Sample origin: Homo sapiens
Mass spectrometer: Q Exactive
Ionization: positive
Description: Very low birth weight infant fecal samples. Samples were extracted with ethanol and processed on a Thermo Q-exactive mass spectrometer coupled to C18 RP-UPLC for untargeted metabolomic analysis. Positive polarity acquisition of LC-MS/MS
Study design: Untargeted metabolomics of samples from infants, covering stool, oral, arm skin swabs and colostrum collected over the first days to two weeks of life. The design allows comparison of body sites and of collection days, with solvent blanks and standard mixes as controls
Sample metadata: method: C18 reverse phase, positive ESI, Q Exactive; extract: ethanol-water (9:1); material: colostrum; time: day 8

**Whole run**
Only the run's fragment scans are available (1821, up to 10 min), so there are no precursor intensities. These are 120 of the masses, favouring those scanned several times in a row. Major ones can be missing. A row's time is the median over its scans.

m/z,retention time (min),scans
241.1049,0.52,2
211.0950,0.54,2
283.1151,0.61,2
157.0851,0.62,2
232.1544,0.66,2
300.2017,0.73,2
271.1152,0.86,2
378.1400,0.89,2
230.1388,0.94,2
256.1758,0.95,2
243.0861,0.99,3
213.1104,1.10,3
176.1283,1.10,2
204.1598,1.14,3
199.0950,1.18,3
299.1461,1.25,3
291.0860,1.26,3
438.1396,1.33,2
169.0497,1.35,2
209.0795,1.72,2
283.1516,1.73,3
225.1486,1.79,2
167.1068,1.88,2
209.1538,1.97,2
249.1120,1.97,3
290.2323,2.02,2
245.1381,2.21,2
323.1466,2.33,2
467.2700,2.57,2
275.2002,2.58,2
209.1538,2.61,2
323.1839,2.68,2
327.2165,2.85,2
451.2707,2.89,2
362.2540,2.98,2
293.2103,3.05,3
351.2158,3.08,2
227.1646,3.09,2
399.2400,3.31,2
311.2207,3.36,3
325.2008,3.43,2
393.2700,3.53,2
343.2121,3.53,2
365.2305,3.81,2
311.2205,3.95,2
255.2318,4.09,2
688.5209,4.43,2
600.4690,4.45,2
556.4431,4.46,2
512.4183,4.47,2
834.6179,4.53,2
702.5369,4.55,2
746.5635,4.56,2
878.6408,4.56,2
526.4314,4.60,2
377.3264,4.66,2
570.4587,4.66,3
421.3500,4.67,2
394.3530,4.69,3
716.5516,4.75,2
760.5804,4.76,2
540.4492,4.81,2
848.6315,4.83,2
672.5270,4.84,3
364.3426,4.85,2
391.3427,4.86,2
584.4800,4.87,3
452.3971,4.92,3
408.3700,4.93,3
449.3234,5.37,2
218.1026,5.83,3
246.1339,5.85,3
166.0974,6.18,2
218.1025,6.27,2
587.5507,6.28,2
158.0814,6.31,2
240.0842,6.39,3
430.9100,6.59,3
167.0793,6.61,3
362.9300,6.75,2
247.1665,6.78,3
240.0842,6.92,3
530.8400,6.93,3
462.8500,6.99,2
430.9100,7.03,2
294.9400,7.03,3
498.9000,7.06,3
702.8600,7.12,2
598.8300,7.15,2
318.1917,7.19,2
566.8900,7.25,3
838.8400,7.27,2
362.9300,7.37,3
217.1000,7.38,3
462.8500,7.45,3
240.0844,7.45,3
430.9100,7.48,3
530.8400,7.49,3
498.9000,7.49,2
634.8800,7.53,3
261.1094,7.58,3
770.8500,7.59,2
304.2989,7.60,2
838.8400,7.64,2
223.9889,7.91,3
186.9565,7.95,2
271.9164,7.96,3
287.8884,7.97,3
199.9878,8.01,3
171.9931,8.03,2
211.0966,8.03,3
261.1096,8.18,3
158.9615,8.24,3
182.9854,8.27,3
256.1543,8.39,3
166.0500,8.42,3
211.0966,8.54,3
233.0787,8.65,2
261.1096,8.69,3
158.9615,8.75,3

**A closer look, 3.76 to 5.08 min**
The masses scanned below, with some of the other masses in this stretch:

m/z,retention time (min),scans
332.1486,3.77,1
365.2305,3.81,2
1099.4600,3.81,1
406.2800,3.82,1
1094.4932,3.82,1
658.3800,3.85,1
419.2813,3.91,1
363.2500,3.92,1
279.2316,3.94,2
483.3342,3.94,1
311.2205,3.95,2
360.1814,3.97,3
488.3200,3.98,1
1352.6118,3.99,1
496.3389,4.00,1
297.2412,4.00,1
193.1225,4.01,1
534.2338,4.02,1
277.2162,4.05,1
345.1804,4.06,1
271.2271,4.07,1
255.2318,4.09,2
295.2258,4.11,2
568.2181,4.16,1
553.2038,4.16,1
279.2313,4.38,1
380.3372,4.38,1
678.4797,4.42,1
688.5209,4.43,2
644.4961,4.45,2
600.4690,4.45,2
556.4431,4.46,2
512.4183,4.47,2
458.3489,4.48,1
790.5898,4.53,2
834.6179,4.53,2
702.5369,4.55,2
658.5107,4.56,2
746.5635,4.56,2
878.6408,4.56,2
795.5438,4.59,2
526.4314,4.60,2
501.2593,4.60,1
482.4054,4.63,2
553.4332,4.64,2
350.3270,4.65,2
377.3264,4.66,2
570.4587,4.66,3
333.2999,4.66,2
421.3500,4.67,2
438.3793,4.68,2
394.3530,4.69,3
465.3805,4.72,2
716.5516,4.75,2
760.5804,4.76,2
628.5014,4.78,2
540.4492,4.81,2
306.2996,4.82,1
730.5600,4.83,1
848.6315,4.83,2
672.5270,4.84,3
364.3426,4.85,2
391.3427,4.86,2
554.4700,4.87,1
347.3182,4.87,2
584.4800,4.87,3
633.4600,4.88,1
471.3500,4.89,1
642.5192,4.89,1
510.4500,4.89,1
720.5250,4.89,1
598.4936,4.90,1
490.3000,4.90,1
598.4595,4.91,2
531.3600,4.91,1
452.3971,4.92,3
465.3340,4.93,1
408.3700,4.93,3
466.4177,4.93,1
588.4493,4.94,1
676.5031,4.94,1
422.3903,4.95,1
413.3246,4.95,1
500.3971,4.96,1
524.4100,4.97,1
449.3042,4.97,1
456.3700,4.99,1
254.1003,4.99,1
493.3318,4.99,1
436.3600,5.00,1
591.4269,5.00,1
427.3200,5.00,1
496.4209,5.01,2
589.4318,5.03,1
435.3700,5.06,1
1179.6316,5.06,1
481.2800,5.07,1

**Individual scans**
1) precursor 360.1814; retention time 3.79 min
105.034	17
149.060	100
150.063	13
Best ion formula, uncertain: C20H26NO5+. Estimated probability 0.53.
Peak formulas, by exact mass:
m/z 105.034 C7H5O+
m/z 149.060 C9H9O2+

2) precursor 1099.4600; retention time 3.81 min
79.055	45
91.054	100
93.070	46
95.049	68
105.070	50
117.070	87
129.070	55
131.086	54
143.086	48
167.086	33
Small ions: 143.086 C11H11+, 131.086 C10H11+, 129.070 C10H9+, 117.070 C9H9+, 105.070 C8H9+, 95.049 C6H7O+, 93.070 C7H9+, 91.054 C7H7+, 79.055 C6H7+. Commonly read as 91.054 (benzyl or tropylium), though other structures fit. No formula scored well. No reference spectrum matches.

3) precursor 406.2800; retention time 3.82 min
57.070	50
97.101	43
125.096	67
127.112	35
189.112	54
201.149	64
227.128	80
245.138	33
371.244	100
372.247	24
Best ion formula, uncertain: C20H40NO7+.
Peak formulas, by exact mass:
m/z 57.070 C4H9+
m/z 97.101 C7H13+
m/z 125.096 C8H13O+
m/z 127.112 C8H15O+
m/z 189.112 C9H17O4+
m/z 201.149 C11H21O3+
m/z 245.138 C12H21O5+
m/z 371.244 C20H35O6+ (loss of H2O + NH3)

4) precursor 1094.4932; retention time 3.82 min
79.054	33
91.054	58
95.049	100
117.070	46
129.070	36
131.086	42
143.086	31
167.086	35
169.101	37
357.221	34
Small ions: 169.101 C13H13+, 143.086 C11H11+, 131.086 C10H11+, 129.070 C10H9+, 117.070 C9H9+, 95.049 C6H7O+, 91.054 C7H7+, 79.054 C6H7+. Commonly read as 91.054 (benzyl or tropylium), though other structures fit. No formula scored well. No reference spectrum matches.

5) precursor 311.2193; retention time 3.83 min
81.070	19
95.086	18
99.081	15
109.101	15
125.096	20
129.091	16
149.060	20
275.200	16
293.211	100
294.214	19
Best ion formula, uncertain: C16H32NaO4+. This spectrum alone may not be enough to confirm it. Estimated probability 0.52.
Peak formulas, by exact mass:
m/z 81.070 C6H9+
m/z 95.086 C7H11+
m/z 99.081 C6H11O+
m/z 109.101 C8H13+
m/z 125.096 C8H13O+
m/z 129.091 C7H13O2+

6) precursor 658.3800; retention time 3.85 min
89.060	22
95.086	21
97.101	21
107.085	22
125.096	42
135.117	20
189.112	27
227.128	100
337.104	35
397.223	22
C33H56NO12+; most likely C33H52O12 as [M+NH4]+. No structure assigned. This scan alone may not settle the call. Estimated probability 0.72.
Peak formulas, by exact mass:
m/z 89.060 C4H9O2+
m/z 95.086 C7H11+
m/z 97.101 C7H13+
m/z 107.085 C8H11+
m/z 125.096 C8H13O+
m/z 135.117 C10H15+
m/z 189.112 C9H17O4+
m/z 227.128 C12H19O4+
m/z 397.223 C21H33O7+

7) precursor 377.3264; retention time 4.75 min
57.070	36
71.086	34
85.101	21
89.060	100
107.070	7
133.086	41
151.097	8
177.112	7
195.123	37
[M+H]+ of C21H44O5; a weak lead is 2-[2-[2-(2-tridecoxyethoxy)ethoxy]ethoxy]ethanol, CCCCCCCCCCCCCOCCOCCOCCOCCO or something close to it. Estimated probability 0.58. Class: Organooxygen compounds.
Peak formulas, by exact mass:
m/z 57.070 C4H9+
m/z 71.086 C5H11+
m/z 85.101 C6H13+
m/z 107.070 C4H11O3+
m/z 151.097 C6H15O4+
m/z 195.123 C8H19O5+

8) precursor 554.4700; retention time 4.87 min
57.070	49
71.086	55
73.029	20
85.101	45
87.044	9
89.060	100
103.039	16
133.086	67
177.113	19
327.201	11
Small ions: 133.086 C6H13O3+, 103.039 C4H7O3+, 89.060 C4H9O2+, 87.044 C4H7O2+, 85.101 C6H13+, 73.029 C3H5O2+, 71.086 C5H11+, 57.070 C4H9+. Commonly read as 133.086 (polyethylene glycol unit), 89.060 (polyethylene glycol unit), though other structures fit. No formula scored well. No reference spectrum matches.

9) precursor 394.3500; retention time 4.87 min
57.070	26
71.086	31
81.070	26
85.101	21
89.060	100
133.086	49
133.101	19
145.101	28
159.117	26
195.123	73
Elutes with scan 7, and the two masses fit one molecule, C21H44O5, as [M+H]+ there and [M+NH4]+ here. From this scan alone: Small ions: 159.117 C12H15+, 145.101 C11H13+, 133.101 C10H13+, 133.086 C6H13O3+, 89.060 C4H9O2+, 85.101 C6H13+, 81.070 C6H9+, 71.086 C5H11+, 57.070 C4H9+. Commonly read as 133.086 (polyethylene glycol unit), 89.060 (polyethylene glycol unit), though other structures fit. No formula scored well. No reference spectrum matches.

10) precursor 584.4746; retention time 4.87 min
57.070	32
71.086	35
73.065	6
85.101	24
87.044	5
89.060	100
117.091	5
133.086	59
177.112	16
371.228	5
[M+NH4]+ of C30H62O9; a weak lead is CCCCCCCCCCCCCCOCCOCCOCCOCCOCCOCCOCCOCCO or something close to it. Estimated probability 0.51. Class: Organooxygen compounds.
Peak formulas, by exact mass:
m/z 57.070 C4H9+
m/z 71.086 C5H11+
m/z 73.065 C4H9O+
m/z 85.101 C6H13+
m/z 87.044 C4H7O2+
m/z 89.060 C4H9O2+
m/z 117.091 C6H13O2+
m/z 133.086 C6H13O3+
m/z 177.112 C8H17O4+
m/z 371.228 C16H35O9+

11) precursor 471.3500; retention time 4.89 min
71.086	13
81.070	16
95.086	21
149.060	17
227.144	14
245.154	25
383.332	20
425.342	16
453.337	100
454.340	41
Small ions: 95.086 C7H11+, 81.070 C6H9+, 71.086 C5H11+. No formula scored well. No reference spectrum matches.

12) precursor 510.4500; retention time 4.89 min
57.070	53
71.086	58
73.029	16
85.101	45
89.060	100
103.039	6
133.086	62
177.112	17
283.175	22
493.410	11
Small ions: 133.086 C6H13O3+, 103.039 C4H7O3+, 89.060 C4H9O2+, 85.101 C6H13+, 73.029 C3H5O2+, 71.086 C5H11+, 57.070 C4H9+. Commonly read as 133.086 (polyethylene glycol unit), 89.060 (polyethylene glycol unit), though other structures fit. No formula scored well. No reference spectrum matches.

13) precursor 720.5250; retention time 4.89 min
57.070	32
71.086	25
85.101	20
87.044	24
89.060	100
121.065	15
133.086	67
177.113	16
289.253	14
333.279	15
Best ion formula, uncertain: C38H74NO11+. This ion alone may not settle the call. Estimated probability 0.59.
Peak formulas, by exact mass:
m/z 57.070 C4H9+
m/z 71.086 C5H11+
m/z 85.101 C6H13+
m/z 87.044 C4H7O2+
m/z 121.065 C8H9O+
m/z 289.253 C20H33O+
m/z 333.279 C22H37O2+

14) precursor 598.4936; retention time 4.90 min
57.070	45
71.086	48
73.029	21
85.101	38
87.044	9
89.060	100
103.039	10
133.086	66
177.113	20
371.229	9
Small ions: 133.086 C6H13O3+, 103.039 C4H7O3+, 89.060 C4H9O2+, 87.044 C4H7O2+, 85.101 C6H13+, 73.029 C3H5O2+, 71.086 C5H11+, 57.070 C4H9+. Commonly read as 133.086 (polyethylene glycol unit), 89.060 (polyethylene glycol unit), though other structures fit. No formula scored well. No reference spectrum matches.

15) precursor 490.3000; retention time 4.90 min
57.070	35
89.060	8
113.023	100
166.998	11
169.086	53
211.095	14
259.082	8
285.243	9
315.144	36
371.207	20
C24H44NO9+; most likely C24H40O9 as [M+NH4]+. No structure assigned. This scan alone may not settle the call. Estimated probability 0.76.
Peak formulas, by exact mass:
m/z 57.070 C4H9+
m/z 89.060 C4H9O2+
m/z 113.023 C5H5O3+
m/z 169.086 C9H13O3+
m/z 259.082 C11H15O7+
m/z 285.243 C17H33O3+
m/z 315.144 C15H23O7+
m/z 371.207 C19H31O7+

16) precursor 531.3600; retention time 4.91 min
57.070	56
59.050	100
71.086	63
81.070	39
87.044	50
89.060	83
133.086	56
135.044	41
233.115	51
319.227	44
Small ions: 133.086 C6H13O3+, 89.060 C4H9O2+, 87.044 C4H7O2+, 81.070 C6H9+, 71.086 C5H11+, 59.050 C3H7O+, 57.070 C4H9+. Commonly read as 133.086 (polyethylene glycol unit), 89.060 (polyethylene glycol unit), though other structures fit. No formula scored well. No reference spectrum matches.

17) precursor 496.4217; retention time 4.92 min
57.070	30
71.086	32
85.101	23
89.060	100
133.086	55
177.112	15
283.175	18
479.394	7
[M+NH4]+ of C26H54O7; a weak lead is 3,6,9,12,15,18-Hexaoxadotriacontan-1-ol, CCCCCCCCCCCCCCOCCOCCOCCOCCOCCOCCO or something close to it. Estimated probability 0.58. Class: Organooxygen compounds.
Peak formulas, by exact mass:
m/z 57.070 C4H9+
m/z 71.086 C5H11+
m/z 85.101 C6H13+
m/z 283.175 C12H27O7+
m/z 479.394 C26H55O7+ (loss of NH3)

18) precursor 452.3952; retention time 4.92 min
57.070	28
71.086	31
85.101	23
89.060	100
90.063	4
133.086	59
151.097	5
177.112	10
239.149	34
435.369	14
[M+NH4]+ of C24H50O6; a weak lead is CCCCCCCCCCCCCCOCCOCCOCCOCCOCCO or something close to it. Estimated probability 0.55. Class: Organooxygen compounds.
Peak formulas, by exact mass:
m/z 57.070 C4H9+
m/z 71.086 C5H11+
m/z 85.101 C6H13+
m/z 151.097 C6H15O4+
m/z 239.149 C10H23O6+
m/z 435.369 C24H51O6+ (loss of NH3)

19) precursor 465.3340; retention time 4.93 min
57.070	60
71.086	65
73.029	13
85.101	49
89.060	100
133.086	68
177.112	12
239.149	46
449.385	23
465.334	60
Small ions: 133.086 C6H13O3+, 89.060 C4H9O2+, 85.101 C6H13+, 73.029 C3H5O2+, 71.086 C5H11+, 57.070 C4H9+. Commonly read as 133.086 (polyethylene glycol unit), 89.060 (polyethylene glycol unit), though other structures fit. Tentative formulas, best first: C24H50O6P+ 0.34. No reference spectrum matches.

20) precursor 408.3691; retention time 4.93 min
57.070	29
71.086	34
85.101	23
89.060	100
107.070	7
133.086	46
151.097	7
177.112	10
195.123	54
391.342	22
[M+NH4]+ of C22H46O5; a weak lead is 2-[2-[2-(2-tetradecoxyethoxy)ethoxy]ethoxy]ethanol, CCCCCCCCCCCCCCOCCOCCOCCOCCO or something close to it. Estimated probability 0.69. Class: Organooxygen compounds.
Peak formulas, by exact mass:
m/z 57.070 C4H9+
m/z 71.086 C5H11+
m/z 85.101 C6H13+
m/z 107.070 C4H11O3+
m/z 151.097 C6H15O4+
m/z 195.123 C8H19O5+
m/z 391.342 C22H47O5+ (loss of NH3)

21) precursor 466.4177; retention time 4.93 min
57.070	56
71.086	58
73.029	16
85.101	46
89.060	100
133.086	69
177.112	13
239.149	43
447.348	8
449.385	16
Small ions: 133.086 C6H13O3+, 89.060 C4H9O2+, 85.101 C6H13+, 73.029 C3H5O2+, 71.086 C5H11+, 57.070 C4H9+. Commonly read as 133.086 (polyethylene glycol unit), 89.060 (polyethylene glycol unit), though other structures fit. No formula scored well. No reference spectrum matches.

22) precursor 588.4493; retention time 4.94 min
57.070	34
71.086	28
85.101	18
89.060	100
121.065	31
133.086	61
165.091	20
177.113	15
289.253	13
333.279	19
[M+NH4]+ of C32H58O8; a weak lead is CCCCCCCCCCCCc1ccc(OCCOCCOCCOCCOCCOCCOCCO)cc1 or something close to it. Estimated probability 0.52.
Possible structures for C32H58O8 [M+NH4]+ (probability):
CCCCCCCCCCCCc1ccc(OCCOCCOCCOCCOCCOCCOCCO)cc1 0.09
CCCCCCCCCCC(C)c1ccc(OCCOCCOCCOCCOCCOCCOCCO)cc1 (in silico) 0.03
something else 0.88
Peak formulas, by exact mass:
m/z 57.070 C4H9+
m/z 71.086 C5H11+
m/z 85.101 C6H13+
m/z 121.065 C8H9O+
m/z 165.091 C10H13O2+
m/z 289.253 C20H33O+

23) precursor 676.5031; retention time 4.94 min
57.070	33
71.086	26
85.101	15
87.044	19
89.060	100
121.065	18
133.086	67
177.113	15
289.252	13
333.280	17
[M+NH4]+ of C36H66O10; a weak lead is CCCCCCCCCCCCc1ccc(OCCOCCOCCOCCOCCOCCOCCOCCOCCO)cc1 or something close to it. Estimated probability 0.53. Class: Phenol ethers.
Possible structures for C36H66O10 [M+NH4]+ (probability):
CCCCCCCCCCCCc1ccc(OCCOCCOCCOCCOCCOCCOCCOCCOCCO)cc1 0.31
something else 0.69
Peak formulas, by exact mass:
m/z 57.070 C4H9+
m/z 71.086 C5H11+
m/z 85.101 C6H13+
m/z 87.044 C4H7O2+
m/z 121.065 C8H9O+
m/z 289.252 C20H33O+
m/z 333.280 C22H37O2+

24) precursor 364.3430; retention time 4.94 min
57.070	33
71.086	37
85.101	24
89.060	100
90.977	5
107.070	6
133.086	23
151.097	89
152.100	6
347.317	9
Likely 2-[2-(2-tetradecoxyethoxy)ethoxy]ethanol, CCCCCCCCCCCCCCOCCOCCOCCO or a close isomer (C20H42O4, [M+NH4]+). Estimated probability 0.70.
Peak formulas, by exact mass:
m/z 57.070 C4H9+
m/z 71.086 C5H11+
m/z 85.101 C6H13+
m/z 107.070 C4H11O3+
m/z 151.097 C6H15O4+
m/z 347.317 C20H43O4+ (loss of NH3)

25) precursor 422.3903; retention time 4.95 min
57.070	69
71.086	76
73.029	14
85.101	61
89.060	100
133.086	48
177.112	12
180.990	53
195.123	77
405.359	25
Small ions: 133.086 C6H13O3+, 89.060 C4H9O2+, 85.101 C6H13+, 73.029 C3H5O2+, 71.086 C5H11+, 57.070 C4H9+. Commonly read as 133.086 (polyethylene glycol unit), 89.060 (polyethylene glycol unit), though other structures fit. No formula scored well. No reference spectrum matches.

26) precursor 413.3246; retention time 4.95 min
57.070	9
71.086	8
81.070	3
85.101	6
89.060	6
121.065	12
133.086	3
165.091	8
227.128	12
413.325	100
Comes out with scan 20, and together they fit one molecule, C22H46O5, as [M+NH4]+ there and [M+Na]+ here. From this scan alone: Best ion formula, uncertain: C24H45O5+. This scan alone may not settle the call. Estimated probability 0.81.
Peak formulas, by exact mass:
m/z 57.070 C4H9+
m/z 71.086 C5H11+
m/z 81.070 C6H9+
m/z 85.101 C6H13+
m/z 121.065 C8H9O+
m/z 165.091 C10H13O2+
m/z 227.128 C12H19O4+
m/z 413.325 C24H45O5+ (precursor)

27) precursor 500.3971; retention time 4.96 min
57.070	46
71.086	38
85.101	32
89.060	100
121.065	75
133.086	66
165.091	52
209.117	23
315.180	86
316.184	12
[M+NH4]+ of C28H50O6; a weak lead is CCCCCCCCCCCCc1ccc(OCCOCCOCCOCCOCCO)cc1 or something close to it. Estimated probability 0.51.
Possible structures for C28H50O6 [M+NH4]+ (probability):
CCCCCCCCCCCCc1ccc(OCCOCCOCCOCCOCCO)cc1 0.17
CCCCCCCCCC(C)(C)c1ccc(OCCOCCOCCOCCOCCO)cc1 (in silico) 0.05
something else 0.78
Peak formulas, by exact mass:
m/z 57.070 C4H9+
m/z 71.086 C5H11+
m/z 85.101 C6H13+
m/z 121.065 C8H9O+
m/z 165.091 C10H13O2+
m/z 209.117 C12H17O3+
m/z 315.180 C16H27O6+

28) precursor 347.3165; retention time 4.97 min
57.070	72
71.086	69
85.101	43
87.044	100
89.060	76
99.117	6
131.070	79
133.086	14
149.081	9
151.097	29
[M+H]+ of C20H42O4; a weak lead is 2-[2-(2-tetradecoxyethoxy)ethoxy]ethanol, CCCCCCCCCCCCCCOCCOCCOCCO or something close to it. Estimated probability 0.65. Class: Organooxygen compounds.
Peak formulas, by exact mass:
m/z 57.070 C4H9+
m/z 71.086 C5H11+
m/z 85.101 C6H13+
m/z 87.044 C4H7O2+
m/z 99.117 C7H15+
m/z 131.070 C6H11O3+
m/z 149.081 C6H13O4+
m/z 151.097 C6H15O4+

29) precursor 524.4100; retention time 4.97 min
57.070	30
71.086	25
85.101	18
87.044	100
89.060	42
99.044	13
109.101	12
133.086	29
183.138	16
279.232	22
Small ions: 133.086 C6H13O3+, 109.101 C8H13+, 99.044 C5H7O2+, 89.060 C4H9O2+, 87.044 C4H7O2+, 85.101 C6H13+, 71.086 C5H11+, 57.070 C4H9+. Commonly read as 133.086 (polyethylene glycol unit), 89.060 (polyethylene glycol unit), though other structures fit. No formula scored well. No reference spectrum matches.

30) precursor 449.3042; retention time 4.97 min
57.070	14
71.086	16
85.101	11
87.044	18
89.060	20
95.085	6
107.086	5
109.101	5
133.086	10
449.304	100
C28H42NaO3+; most likely C28H42O3 as [M+Na]+. No structure assigned. This ion alone may not settle the call. Estimated probability 0.83.
Peak formulas, by exact mass:
m/z 57.070 C4H9+
m/z 71.086 C5H11+
m/z 85.101 C6H13+
m/z 87.044 C4H7O2+
m/z 95.085 C7H11+
m/z 107.086 C8H11+
m/z 109.101 C8H13+
m/z 449.304 C28H42NaO3+ (precursor)

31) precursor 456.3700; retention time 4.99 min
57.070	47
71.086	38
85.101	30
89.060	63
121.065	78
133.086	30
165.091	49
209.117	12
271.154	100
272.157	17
Small ions: 133.086 C6H13O3+, 121.065 C8H9O+, 89.060 C4H9O2+, 85.101 C6H13+, 71.086 C5H11+, 57.070 C4H9+. Commonly read as 133.086 (polyethylene glycol unit), 89.060 (polyethylene glycol unit), though other structures fit. No formula scored well. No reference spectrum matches.

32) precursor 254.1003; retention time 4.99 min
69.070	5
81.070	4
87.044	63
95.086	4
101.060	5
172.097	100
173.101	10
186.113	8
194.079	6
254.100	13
[M+Na]+ of C10H17NO5; best candidate, uncertain: 2-[acetyl(2-acetyloxyethyl)amino]ethyl acetate, CC(=O)OCCN(CCOC(C)=O)C(C)=O. Estimated probability 0.64. Class: Carboxylic acids and derivatives.
Possible structures for C10H17NO5 [M+Na]+ (probability):
2-[acetyl(2-acetyloxyethyl)amino]ethyl acetate, CC(=O)OCCN(CCOC(C)=O)C(C)=O 0.64
something else 0.36
Peak formulas, by exact mass:
m/z 69.070 C5H9+
m/z 81.070 C6H9+
m/z 87.044 C4H7O2+
m/z 95.086 C7H11+
m/z 101.060 C5H9O2+
m/z 172.097 C8H14NO3+ (loss of C2H3NaO2)
m/z 186.113 C9H16NO3+ (loss of CHNaO2)
m/z 194.079 C8H13NNaO3+ (loss of C2H4O2)
m/z 254.100 C10H17NNaO5+ (precursor)

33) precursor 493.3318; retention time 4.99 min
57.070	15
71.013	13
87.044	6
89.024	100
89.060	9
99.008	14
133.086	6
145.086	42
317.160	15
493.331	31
Tentative formulas, best first: C32H45O4+ 0.56. If C32H45O4+: peaks explained: 145.086 C7H13O3+, 99.008 C4H3O3+, 89.024 C3H5O3+, 87.044 C4H7O2+, 71.013 C3H3O2+, 57.070 C4H9+. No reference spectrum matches.

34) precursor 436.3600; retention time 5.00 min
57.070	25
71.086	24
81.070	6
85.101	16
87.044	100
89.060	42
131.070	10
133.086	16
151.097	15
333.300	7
Small ions: 133.086 C6H13O3+, 131.070 C6H11O3+, 89.060 C4H9O2+, 87.044 C4H7O2+, 85.101 C6H13+, 81.070 C6H9+, 71.086 C5H11+, 57.070 C4H9+. Commonly read as 133.086 (polyethylene glycol unit), 89.060 (polyethylene glycol unit), though other structures fit. No formula scored well. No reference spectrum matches.

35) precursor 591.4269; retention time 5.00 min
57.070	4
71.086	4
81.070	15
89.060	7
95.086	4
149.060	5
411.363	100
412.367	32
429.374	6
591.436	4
C35H59O7+; most likely C35H58O7 as [M+H]+. No structure assigned. Estimated probability 0.86.
Possible structures for C35H58O7 [M+H]+ (probability):
CCC(CCC(C)C1CCC2C3C(=O)C=C4CC(OC5OC(CO)C(O)C(O)C5O)CCC4(C)C3CCC12C)C(C)C 0.49
something else 0.51
Peak formulas, by exact mass:
m/z 57.070 C4H9+
m/z 71.086 C5H11+
m/z 81.070 C6H9+
m/z 95.086 C7H11+
m/z 149.060 C9H9O2+
m/z 411.363 C29H47O+
m/z 429.374 C29H49O2+

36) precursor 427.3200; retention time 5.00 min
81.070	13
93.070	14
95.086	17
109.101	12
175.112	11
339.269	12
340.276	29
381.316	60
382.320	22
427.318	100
Losses from the precursor: CH2O2 to 381.316. Small ions: 109.101 C8H13+, 95.086 C7H11+, 93.070 C7H9+, 81.070 C6H9+. No formula scored well. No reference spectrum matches.

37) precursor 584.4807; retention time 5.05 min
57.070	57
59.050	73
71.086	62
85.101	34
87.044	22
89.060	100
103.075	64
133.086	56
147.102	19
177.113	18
Small ions: 147.102 C7H15O3+, 133.086 C6H13O3+, 103.075 C5H11O2+, 89.060 C4H9O2+, 87.044 C4H7O2+, 85.101 C6H13+, 71.086 C5H11+, 59.050 C3H7O+, 57.070 C4H9+. Commonly read as 133.086 (polyethylene glycol unit), 89.060 (polyethylene glycol unit), though other structures fit. No formula scored well. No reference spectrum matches.

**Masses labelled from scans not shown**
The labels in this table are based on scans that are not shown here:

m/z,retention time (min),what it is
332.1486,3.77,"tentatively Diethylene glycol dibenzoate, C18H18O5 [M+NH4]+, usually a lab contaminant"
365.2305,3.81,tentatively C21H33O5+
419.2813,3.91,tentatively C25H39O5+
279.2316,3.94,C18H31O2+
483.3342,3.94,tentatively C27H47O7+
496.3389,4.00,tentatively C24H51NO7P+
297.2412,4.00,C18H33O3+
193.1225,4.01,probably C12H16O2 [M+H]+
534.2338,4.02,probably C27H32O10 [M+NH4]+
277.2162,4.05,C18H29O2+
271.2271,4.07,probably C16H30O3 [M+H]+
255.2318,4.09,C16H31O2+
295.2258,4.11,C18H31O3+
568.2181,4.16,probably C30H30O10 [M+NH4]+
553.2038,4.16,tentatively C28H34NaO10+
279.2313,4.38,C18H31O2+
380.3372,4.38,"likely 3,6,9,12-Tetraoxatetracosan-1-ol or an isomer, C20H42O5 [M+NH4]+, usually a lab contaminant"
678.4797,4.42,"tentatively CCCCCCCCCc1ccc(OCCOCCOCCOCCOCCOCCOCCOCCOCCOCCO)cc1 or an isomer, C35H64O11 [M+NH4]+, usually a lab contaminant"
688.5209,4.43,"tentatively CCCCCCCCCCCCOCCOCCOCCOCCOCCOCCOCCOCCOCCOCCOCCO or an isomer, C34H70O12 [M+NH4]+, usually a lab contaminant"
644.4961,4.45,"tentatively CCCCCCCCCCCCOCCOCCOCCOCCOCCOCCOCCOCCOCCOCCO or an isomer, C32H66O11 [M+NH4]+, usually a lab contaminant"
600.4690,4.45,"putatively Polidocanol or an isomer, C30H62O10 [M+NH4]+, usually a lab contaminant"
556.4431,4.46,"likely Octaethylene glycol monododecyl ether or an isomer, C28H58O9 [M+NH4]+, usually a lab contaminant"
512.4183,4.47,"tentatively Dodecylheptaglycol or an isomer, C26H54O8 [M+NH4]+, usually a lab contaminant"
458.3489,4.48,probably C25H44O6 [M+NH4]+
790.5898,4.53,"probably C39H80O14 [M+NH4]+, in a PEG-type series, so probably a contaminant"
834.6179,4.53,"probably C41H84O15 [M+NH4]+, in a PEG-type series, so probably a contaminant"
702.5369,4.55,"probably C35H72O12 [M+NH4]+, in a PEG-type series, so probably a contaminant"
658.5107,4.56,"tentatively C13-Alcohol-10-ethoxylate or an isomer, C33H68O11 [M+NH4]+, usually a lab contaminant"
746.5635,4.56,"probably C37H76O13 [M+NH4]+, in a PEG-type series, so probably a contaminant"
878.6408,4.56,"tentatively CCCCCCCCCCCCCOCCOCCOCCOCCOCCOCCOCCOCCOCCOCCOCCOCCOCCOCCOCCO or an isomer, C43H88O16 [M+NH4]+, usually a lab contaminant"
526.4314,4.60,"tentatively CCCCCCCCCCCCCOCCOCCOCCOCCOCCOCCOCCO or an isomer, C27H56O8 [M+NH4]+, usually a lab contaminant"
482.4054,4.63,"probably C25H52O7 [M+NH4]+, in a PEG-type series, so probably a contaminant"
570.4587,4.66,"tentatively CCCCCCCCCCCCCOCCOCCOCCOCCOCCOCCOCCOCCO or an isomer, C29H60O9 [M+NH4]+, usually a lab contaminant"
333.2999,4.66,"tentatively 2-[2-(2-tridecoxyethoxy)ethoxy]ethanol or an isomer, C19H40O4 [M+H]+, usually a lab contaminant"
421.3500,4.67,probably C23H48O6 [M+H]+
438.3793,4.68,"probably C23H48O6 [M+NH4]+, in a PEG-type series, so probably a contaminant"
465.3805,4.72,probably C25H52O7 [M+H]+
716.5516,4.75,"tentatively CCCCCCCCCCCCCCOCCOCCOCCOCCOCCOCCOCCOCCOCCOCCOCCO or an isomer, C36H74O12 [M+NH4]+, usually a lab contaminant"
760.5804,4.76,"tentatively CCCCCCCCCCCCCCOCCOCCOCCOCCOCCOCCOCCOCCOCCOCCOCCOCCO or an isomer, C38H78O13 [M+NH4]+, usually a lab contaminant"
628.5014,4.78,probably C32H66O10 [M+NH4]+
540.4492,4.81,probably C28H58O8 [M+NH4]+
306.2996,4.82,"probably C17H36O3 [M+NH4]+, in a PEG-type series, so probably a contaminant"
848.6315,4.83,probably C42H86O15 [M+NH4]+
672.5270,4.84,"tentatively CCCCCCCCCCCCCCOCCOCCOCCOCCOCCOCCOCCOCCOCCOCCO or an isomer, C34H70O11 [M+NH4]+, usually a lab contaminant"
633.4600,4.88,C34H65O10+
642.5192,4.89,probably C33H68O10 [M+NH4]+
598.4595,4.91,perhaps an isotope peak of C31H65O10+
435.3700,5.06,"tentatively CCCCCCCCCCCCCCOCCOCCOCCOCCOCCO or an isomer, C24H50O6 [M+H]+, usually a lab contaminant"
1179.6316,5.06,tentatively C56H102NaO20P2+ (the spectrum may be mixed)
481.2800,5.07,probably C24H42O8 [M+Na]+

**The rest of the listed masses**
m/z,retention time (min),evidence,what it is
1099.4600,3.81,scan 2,unknown
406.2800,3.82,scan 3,tentatively C20H40NO7+
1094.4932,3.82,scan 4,unknown
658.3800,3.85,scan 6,probably C33H52O12 [M+NH4]+
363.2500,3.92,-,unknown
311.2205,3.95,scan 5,tentatively C16H32NaO4+
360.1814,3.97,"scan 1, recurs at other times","tentatively C20H26NO5+ (perhaps background, or a peak's tail)"
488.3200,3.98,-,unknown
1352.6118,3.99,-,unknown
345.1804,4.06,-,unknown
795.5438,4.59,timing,"probably [M+Na]+ of the molecule that gives 790.5898 (C39H80O14), in a PEG-type series, so probably a contaminant"
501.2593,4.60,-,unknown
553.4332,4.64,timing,"probably [M+H]+ of the molecule that gives 570.4587 (tentatively CCCCCCCCCCCCCOCCOCCOCCOCCOCCOCCOCCOCCO or an isomer), usually a lab contaminant"
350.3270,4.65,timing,"probably [M+NH4]+ of the molecule that gives 333.2999 (tentatively 2-[2-(2-tridecoxyethoxy)ethoxy]ethanol or an isomer), usually a lab contaminant"
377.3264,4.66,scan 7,"tentatively 2-[2-[2-(2-tridecoxyethoxy)ethoxy]ethoxy]ethanol or an isomer, C21H44O5 [M+H]+, usually a lab contaminant"
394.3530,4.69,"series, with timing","probably [M+NH4]+ of the molecule that gives 377.3264 (C21H44O5), usually a lab contaminant"
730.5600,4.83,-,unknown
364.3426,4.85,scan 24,"likely 2-[2-(2-tetradecoxyethoxy)ethoxy]ethanol or an isomer, C20H42O4 [M+NH4]+, usually a lab contaminant"
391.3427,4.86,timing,"probably [M+H]+ of the molecule that gives 408.3700 (C22H46O5), usually a lab contaminant"
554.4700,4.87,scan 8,unknown
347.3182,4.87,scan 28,"tentatively 2-[2-(2-tetradecoxyethoxy)ethoxy]ethanol or an isomer, C20H42O4 [M+H]+, usually a lab contaminant"
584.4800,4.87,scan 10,"tentatively CCCCCCCCCCCCCCOCCOCCOCCOCCOCCOCCOCCOCCO or an isomer, C30H62O9 [M+NH4]+, usually a lab contaminant"
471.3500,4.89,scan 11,unknown
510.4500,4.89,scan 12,unknown
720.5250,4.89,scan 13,tentatively C38H74NO11+
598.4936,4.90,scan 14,unknown
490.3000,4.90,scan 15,probably C24H40O9 [M+NH4]+
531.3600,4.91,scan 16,unknown
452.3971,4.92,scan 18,"tentatively CCCCCCCCCCCCCCOCCOCCOCCOCCOCCO or an isomer, C24H50O6 [M+NH4]+, usually a lab contaminant"
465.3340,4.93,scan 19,unknown
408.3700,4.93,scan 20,"tentatively 2-[2-[2-(2-tetradecoxyethoxy)ethoxy]ethoxy]ethanol or an isomer, C22H46O5 [M+NH4]+, usually a lab contaminant"
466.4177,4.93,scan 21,unknown
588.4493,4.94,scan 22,"tentatively CCCCCCCCCCCCc1ccc(OCCOCCOCCOCCOCCOCCOCCO)cc1 or an isomer, C32H58O8 [M+NH4]+, usually a lab contaminant"
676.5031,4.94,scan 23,"tentatively CCCCCCCCCCCCc1ccc(OCCOCCOCCOCCOCCOCCOCCOCCOCCO)cc1 or an isomer, C36H66O10 [M+NH4]+, usually a lab contaminant"
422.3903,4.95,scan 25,unknown
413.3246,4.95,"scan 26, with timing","tentatively C24H45O5+, though it may just be [M+Na]+ of the molecule that gives 408.3700 (C22H46O5), usually a lab contaminant"
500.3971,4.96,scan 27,"tentatively CCCCCCCCCCCCc1ccc(OCCOCCOCCOCCOCCO)cc1 or an isomer, C28H50O6 [M+NH4]+, usually a lab contaminant"
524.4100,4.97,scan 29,unknown
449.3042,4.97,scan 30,probably C28H42O3 [M+Na]+
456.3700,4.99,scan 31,unknown
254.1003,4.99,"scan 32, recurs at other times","tentatively 2-[acetyl(2-acetyloxyethyl)amino]ethyl acetate, C10H17NO5 [M+Na]+, usually a lab contaminant (perhaps background, or a peak's tail)"
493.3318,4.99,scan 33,unknown
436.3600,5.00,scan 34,unknown
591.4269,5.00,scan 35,probably C35H58O7 [M+H]+
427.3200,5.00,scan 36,unknown
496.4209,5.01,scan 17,"tentatively 3,6,9,12,15,18-Hexaoxadotriacontan-1-ol or an isomer, C26H54O7 [M+NH4]+, usually a lab contaminant"
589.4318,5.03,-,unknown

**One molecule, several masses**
- At 4.53 min, 2 masses probably come from one molecule, C39H80O14, in a PEG-type series, so probably a contaminant: 790.5898 [M+NH4]+ and 795.5438 [M+Na]+.
- At 4.66 min, 2 masses probably come from one molecule, tentatively 2-[2-[2-(2-tridecoxyethoxy)ethoxy]ethoxy]ethanol or an isomer (C21H44O5), usually a lab contaminant: 377.3264 [M+H]+ and 394.3530 [M+NH4]+.
- At 4.66 min, 2 masses probably come from one molecule, tentatively CCCCCCCCCCCCCOCCOCCOCCOCCOCCOCCOCCOCCO or an isomer (C29H60O9), usually a lab contaminant: 570.4587 [M+NH4]+ and 553.4332 [M+H]+.
- At 4.66 min, 2 masses probably come from one molecule, tentatively 2-[2-(2-tridecoxyethoxy)ethoxy]ethanol or an isomer (C19H40O4), usually a lab contaminant: 333.2999 [M+H]+ and 350.3270 [M+NH4]+.
- At 4.93 min, 2 masses probably come from one molecule, tentatively 2-[2-[2-(2-tetradecoxyethoxy)ethoxy]ethoxy]ethanol or an isomer (C22H46O5), usually a lab contaminant: 408.3700 [M+NH4]+ and 391.3427 [M+H]+.